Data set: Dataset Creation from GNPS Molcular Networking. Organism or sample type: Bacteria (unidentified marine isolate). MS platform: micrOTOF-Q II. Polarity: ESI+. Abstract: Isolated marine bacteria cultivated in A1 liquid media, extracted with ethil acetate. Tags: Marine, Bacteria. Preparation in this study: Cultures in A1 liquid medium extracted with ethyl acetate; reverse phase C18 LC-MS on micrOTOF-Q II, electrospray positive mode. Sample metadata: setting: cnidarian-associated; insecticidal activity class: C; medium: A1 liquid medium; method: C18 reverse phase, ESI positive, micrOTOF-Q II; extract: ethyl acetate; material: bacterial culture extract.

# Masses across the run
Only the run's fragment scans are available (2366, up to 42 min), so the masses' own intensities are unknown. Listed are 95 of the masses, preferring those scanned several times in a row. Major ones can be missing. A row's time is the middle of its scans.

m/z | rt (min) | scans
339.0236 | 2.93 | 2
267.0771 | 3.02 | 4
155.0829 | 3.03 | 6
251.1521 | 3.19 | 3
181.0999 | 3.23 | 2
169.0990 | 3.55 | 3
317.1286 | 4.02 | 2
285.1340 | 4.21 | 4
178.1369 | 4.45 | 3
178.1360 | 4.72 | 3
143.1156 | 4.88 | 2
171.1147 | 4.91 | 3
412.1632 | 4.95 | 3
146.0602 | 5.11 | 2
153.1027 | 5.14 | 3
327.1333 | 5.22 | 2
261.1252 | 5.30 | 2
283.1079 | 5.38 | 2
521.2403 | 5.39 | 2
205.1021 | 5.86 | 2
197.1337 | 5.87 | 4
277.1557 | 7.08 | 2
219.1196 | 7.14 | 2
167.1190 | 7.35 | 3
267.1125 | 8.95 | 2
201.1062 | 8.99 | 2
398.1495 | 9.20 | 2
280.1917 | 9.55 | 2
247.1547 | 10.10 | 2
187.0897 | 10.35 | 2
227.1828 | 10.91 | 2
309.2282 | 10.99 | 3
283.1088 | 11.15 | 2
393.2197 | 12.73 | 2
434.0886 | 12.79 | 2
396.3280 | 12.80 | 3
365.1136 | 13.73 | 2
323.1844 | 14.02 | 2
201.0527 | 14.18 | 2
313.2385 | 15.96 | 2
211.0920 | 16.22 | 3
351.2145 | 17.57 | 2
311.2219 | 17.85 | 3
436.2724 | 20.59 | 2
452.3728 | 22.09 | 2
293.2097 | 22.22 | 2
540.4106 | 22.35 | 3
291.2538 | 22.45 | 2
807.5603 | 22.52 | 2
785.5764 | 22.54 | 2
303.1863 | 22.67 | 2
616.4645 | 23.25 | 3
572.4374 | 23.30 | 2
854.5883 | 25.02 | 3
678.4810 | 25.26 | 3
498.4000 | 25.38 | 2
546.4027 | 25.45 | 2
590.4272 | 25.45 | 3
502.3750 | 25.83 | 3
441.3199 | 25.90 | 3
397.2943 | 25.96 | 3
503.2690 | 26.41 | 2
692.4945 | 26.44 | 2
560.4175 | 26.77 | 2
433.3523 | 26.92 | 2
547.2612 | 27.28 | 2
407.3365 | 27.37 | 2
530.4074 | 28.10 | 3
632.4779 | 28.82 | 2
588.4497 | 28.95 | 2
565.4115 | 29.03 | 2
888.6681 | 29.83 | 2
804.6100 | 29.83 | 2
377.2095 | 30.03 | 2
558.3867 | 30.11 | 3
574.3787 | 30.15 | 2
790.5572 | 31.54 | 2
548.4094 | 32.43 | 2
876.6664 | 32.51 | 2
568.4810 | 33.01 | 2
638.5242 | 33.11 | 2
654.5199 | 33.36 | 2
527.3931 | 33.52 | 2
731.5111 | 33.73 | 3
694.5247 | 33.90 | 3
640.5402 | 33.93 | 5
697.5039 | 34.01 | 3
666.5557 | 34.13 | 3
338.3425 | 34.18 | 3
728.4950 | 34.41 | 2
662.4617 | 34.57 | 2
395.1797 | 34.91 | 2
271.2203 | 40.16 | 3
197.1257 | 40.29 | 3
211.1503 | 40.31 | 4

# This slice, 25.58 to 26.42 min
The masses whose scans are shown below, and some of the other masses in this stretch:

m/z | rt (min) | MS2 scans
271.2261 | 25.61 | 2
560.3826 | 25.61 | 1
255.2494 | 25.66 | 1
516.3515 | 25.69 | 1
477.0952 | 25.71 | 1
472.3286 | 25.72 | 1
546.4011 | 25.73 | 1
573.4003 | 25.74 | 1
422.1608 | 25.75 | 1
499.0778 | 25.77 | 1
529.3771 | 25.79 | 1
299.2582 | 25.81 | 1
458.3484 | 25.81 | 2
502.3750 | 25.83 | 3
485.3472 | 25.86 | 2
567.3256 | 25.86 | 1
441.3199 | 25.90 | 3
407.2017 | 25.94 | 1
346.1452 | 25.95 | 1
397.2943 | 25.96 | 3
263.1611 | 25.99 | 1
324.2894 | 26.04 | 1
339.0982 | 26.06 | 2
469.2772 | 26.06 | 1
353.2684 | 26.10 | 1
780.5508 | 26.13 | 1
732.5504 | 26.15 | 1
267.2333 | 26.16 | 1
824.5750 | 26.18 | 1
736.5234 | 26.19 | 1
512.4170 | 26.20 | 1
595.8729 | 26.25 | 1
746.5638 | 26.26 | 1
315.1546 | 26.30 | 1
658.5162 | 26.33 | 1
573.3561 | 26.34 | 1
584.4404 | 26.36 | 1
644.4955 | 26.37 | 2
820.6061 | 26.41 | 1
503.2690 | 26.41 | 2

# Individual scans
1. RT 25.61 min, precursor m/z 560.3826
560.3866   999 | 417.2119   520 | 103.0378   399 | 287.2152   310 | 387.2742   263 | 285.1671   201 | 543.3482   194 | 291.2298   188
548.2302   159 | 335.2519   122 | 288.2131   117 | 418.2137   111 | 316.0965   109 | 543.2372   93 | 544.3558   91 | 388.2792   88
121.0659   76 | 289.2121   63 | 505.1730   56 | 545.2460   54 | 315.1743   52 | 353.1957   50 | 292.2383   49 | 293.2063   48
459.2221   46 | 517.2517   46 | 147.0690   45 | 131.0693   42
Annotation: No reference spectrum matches. No confident formula. Small ions: 103.0378 C4H7O3+.

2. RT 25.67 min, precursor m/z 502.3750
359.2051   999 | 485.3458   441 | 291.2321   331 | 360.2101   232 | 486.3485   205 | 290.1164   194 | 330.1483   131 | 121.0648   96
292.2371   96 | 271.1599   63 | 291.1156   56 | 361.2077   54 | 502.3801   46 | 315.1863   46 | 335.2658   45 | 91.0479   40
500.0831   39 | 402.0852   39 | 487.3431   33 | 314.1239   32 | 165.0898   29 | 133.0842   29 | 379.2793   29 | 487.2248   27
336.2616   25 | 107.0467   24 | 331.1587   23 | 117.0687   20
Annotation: Ion C27H52NO7+, likely [M+NH4]+ of C27H48O7; structure open.
Peak formulas, by exact mass: 121.0648 = C8H9O+; 359.2051 = C18H31O7+; 485.3458 = C27H49O7+ (loss of NH3)
Ranked candidates for C27H48O7 [M+NH4]+: CCCCCCC(C)(C)c1ccc(OCCOCCOCCOCCOCCOCCO)cc1: 16%; CCCCCCCCCc1ccc(OCCOCCOCCOCCOCCOCCO)cc1: 4%; something else: 80%

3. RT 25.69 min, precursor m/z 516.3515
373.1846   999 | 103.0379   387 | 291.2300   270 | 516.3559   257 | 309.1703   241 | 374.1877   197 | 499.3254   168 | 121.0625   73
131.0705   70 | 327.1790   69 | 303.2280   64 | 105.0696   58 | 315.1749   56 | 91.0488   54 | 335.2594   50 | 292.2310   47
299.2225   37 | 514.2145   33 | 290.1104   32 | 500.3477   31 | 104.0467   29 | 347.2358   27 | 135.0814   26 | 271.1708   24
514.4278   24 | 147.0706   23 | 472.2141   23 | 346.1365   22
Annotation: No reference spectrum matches. No confident formula. Small ions: 131.0705 C6H11O3+, 105.0696 C8H9+, 103.0379 C4H7O3+.

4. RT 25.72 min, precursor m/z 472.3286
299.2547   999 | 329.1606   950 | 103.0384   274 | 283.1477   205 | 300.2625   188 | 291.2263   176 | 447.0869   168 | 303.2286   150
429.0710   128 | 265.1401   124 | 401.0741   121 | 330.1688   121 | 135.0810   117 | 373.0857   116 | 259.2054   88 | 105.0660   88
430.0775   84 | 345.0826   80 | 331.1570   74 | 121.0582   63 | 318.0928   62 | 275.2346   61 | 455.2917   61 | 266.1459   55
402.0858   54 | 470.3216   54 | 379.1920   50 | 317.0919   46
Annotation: Best ion formula, uncertain: C25H46NO7+.

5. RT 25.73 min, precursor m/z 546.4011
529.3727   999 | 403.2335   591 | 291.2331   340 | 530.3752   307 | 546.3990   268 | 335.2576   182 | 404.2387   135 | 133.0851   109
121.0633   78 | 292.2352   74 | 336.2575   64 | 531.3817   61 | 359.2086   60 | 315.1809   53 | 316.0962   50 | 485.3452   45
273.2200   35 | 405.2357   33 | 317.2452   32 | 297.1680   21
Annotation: Best ion formula, uncertain: C29H56NO8+. The call may need more than this one scan.

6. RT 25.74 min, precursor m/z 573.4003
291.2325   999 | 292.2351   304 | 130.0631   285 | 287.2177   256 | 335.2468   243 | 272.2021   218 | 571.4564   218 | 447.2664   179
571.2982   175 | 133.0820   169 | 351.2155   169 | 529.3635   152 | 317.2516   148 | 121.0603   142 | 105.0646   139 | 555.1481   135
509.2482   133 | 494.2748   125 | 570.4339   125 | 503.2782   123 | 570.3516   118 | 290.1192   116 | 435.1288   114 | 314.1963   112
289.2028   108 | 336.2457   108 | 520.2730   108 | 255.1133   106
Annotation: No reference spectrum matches. No confident formula. Small ions: 105.0646 C3H9N2O2+.

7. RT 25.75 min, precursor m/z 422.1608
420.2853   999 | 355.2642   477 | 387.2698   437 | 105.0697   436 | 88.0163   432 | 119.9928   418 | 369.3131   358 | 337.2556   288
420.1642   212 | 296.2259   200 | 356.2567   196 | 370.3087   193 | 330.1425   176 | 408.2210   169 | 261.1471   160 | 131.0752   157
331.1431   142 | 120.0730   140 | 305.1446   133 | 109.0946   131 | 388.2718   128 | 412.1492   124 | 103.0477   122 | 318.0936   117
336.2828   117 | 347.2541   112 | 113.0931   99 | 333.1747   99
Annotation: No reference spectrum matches. No confident formula. Small ions: 105.0697 C8H9+.

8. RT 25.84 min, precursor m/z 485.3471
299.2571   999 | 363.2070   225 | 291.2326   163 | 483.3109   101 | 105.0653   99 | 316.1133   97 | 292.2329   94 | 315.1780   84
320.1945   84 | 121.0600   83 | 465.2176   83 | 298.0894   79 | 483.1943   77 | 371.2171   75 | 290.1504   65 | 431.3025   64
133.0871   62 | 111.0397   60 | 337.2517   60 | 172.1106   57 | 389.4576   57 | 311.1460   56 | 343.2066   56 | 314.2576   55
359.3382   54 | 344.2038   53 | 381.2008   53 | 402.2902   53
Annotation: Comes out with scan 2, and together they fit one molecule, C27H48O7, as [M+NH4]+ there and [M+H]+ here. The ion is then C27H49O7+.
Peak formulas, by exact mass: 299.2571 = C18H35O3+; 315.1780 = C16H27O6+; 337.2517 = C24H33O+

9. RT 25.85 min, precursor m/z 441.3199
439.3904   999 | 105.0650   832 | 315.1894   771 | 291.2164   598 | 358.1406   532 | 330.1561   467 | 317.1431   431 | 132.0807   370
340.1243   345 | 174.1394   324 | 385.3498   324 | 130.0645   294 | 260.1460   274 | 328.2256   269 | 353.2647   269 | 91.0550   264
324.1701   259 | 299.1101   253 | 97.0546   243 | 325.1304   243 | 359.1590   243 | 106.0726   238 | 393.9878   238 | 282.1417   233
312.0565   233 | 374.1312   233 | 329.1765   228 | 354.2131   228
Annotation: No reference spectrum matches. No confident formula. Small ions: 132.0807 C9H10N+, 130.0645 C9H8N+, 105.0650 C3H9N2O2+. Often a marker: 130.0645 (indole methylene); isomers are possible.

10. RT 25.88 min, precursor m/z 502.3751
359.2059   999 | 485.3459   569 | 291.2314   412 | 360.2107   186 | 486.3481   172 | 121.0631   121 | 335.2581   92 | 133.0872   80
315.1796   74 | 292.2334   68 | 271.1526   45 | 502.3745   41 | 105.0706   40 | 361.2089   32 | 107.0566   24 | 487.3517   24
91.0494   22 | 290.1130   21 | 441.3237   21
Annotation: Ion C27H52NO7+, likely [M+NH4]+ of C27H48O7; structure open.
Peak formulas, by exact mass: 271.1526 = C14H23O5+; 315.1796 = C16H27O6+; 359.2059 = C18H31O7+; 485.3459 = C27H49O7+ (loss of NH3); 502.3745 = C27H52NO7+ (precursor)
Ranked candidates for C27H48O7 [M+NH4]+: CCCCCCC(C)(C)c1ccc(OCCOCCOCCOCCOCCOCCO)cc1: 16%; CCCCCCCCCc1ccc(OCCOCCOCCOCCOCCOCCO)cc1: 4%; something else: 80%

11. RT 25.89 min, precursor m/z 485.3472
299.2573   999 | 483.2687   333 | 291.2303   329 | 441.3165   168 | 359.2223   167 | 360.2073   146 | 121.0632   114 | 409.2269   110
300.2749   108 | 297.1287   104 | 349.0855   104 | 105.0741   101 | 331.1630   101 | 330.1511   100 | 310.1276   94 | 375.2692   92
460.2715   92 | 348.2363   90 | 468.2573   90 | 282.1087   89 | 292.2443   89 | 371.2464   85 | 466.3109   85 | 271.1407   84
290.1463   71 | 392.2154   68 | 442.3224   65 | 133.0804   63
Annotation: This mass peaks at the same time as that of scan 2, and the two masses fit one molecule, C27H48O7, as [M+NH4]+ there and [M+H]+ here. That would make the ion C27H49O7+.
Peak formulas, by exact mass: 121.0632 = C8H9O+; 291.2303 = C19H31O2+; 299.2573 = C18H35O3+; 441.3165 = C25H45O6+ (loss of C2H4O)

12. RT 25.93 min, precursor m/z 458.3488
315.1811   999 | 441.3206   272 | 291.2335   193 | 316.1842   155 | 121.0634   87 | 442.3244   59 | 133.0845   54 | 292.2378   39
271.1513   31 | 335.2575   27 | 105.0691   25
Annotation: Ion C25H48NO6+, likely [M+NH4]+ of C25H44O6; structure open.

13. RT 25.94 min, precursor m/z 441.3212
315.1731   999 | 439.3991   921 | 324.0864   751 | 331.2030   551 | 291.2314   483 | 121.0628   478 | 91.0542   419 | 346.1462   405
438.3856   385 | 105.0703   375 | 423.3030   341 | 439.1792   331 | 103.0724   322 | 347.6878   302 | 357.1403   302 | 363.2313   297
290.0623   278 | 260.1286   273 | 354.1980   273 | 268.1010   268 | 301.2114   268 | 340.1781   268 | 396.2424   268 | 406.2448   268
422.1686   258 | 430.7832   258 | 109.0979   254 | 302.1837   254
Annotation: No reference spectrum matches. No confident formula. Small ions: 105.0703 C8H9+, 91.0542 C7H7+. Often a marker: 91.0542 (benzyl or tropylium); isomers are possible.

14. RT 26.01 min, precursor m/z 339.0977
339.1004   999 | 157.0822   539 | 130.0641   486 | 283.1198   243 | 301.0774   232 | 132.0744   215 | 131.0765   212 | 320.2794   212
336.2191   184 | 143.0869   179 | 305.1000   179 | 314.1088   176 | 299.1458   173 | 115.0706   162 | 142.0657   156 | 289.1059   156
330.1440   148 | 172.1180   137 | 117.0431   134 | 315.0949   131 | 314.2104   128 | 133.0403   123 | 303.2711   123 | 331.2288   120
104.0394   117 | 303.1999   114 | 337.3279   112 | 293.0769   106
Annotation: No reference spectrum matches. No confident formula. Small ions: 130.0641 C9H8N+. Often a marker: 130.0641 (indole methylene); isomers are possible.

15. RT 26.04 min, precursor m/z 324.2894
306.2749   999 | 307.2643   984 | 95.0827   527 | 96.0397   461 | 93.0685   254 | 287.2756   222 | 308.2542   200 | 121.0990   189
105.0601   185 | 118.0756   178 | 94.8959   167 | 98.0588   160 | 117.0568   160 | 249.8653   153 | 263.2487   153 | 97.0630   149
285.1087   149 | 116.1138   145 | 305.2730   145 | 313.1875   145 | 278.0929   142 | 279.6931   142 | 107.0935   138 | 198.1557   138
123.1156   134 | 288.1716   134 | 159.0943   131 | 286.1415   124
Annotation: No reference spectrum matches. No confident formula. Mass differences fit H2O to 306.2749. Small ions: 123.1156 C9H15+.

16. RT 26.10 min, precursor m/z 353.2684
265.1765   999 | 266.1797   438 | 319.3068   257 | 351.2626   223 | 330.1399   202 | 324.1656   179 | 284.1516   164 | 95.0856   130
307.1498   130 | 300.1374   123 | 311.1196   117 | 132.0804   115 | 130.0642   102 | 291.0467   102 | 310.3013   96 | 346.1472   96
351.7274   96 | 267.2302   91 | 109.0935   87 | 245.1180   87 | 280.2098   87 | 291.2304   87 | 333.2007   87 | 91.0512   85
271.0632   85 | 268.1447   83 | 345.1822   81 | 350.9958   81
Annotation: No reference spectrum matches. No confident formula. Small ions: 132.0804 C9H10N+, 130.0642 C9H8N+, 95.0856 C7H11+.

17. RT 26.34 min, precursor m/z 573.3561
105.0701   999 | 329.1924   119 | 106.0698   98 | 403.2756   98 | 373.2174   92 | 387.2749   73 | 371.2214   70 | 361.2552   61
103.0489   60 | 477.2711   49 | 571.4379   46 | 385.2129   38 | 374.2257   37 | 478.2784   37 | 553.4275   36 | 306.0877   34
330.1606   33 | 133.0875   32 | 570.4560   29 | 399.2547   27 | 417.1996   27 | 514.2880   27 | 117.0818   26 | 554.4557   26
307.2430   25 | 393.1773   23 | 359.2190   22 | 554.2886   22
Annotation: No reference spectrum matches. No confident formula. Small ions: 105.0701 C8H9+, 103.0489 C3H7N2O2+.

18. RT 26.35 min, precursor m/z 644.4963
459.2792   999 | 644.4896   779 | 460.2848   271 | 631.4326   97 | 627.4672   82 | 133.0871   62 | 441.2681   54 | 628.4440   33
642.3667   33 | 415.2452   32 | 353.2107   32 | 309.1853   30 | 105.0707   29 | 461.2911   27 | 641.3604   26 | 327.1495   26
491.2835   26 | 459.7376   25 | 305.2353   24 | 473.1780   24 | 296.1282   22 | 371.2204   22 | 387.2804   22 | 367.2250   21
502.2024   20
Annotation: Best ion formula, uncertain: C32H70NO11+. The call may need more than this one scan.
Peak formulas, by exact mass: 459.2792 = C20H43O11+; 627.4672 = C32H67O11+ (loss of NH3); 644.4896 = C32H70NO11+ (precursor)
Ranked candidates for C32H66O11 [M+NH4]+: CCCCCCCCCCCCOCCOCCOCCOCCOCCOCCOCCOCCOCCOCCO: 19%; something else: 81%

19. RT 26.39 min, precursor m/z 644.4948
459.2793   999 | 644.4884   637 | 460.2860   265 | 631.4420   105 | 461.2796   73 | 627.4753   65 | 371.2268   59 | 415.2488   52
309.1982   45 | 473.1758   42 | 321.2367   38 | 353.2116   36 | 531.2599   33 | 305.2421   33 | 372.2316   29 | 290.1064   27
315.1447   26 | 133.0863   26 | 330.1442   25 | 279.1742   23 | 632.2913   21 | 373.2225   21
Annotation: Ion C32H70NO11+, likely [M+NH4]+ of C32H66O11; structure open. Class: Organooxygen compounds. A better scan would help confirm this.
Peak formulas, by exact mass: 371.2268 = C16H35O9+; 459.2793 = C20H43O11+; 644.4884 = C32H70NO11+ (precursor)
Ranked candidates for C32H66O11 [M+NH4]+: CC(C)CC(C)CC(CC(C)C)OCCOCCOCCOCCOCCOCCOCCOCCOCCOCCO: 7%; CCCCCCCCCCC(C)OCCOCCOCCOCCOCCOCCOCCOCCOCCOCCO (in silico): 4%; CCCCCCCCCCCCOCCOCCOCCOCCOCCOCCOCCOCCOCCOCCO: 4%; something else: 85%

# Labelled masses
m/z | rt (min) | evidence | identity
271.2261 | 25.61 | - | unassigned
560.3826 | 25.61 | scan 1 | unassigned
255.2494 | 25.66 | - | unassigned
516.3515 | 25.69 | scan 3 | unassigned
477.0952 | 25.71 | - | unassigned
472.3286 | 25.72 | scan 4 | tentatively C25H46NO7+
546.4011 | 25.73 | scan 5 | tentatively C29H56NO8+
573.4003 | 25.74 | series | likely a PEG-type polymer or detergent, one of a series with steps of C2H4O
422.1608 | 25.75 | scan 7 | unassigned
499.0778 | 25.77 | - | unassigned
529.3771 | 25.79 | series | likely a PEG-type polymer or detergent, one of a series with steps of C2H4O
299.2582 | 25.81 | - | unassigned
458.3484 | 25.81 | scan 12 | probably C25H44O6 [M+NH4]+
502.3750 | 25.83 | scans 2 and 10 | probably C27H48O7 [M+NH4]+
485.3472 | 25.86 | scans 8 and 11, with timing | probably [M+H]+ of the molecule that gives 502.3750 (C27H48O7)
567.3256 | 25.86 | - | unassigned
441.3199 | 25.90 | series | likely a PEG-type polymer or detergent, one of a series with steps of C2H4O
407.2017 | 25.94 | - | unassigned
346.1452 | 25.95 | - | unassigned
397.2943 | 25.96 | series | likely a PEG-type polymer or detergent, one of a series with steps of C2H4O
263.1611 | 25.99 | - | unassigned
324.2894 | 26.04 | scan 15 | unassigned
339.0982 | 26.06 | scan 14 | unassigned
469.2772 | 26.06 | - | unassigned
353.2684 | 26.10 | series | likely a PEG-type polymer or detergent, one of a series with steps of C2H4O
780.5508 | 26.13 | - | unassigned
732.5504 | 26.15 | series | likely a PEG-type polymer or detergent, one of a series with steps of C2H4O
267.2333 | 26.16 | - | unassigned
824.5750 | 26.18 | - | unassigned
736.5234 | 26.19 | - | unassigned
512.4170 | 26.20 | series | likely a PEG-type polymer or detergent, one of a series with steps of C2H4O
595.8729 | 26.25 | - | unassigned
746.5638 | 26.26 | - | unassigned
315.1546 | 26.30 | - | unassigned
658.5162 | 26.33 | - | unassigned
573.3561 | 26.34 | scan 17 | unassigned
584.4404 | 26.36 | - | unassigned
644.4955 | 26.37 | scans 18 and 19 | probably C32H66O11 [M+NH4]+, in a PEG-type series, so probably a contaminant
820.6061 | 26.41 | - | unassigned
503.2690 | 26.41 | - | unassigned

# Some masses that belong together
- At 25.83 min, 2 masses probably come from one molecule, C27H48O7: 502.3750 [M+NH4]+ and 485.3472 [M+H]+.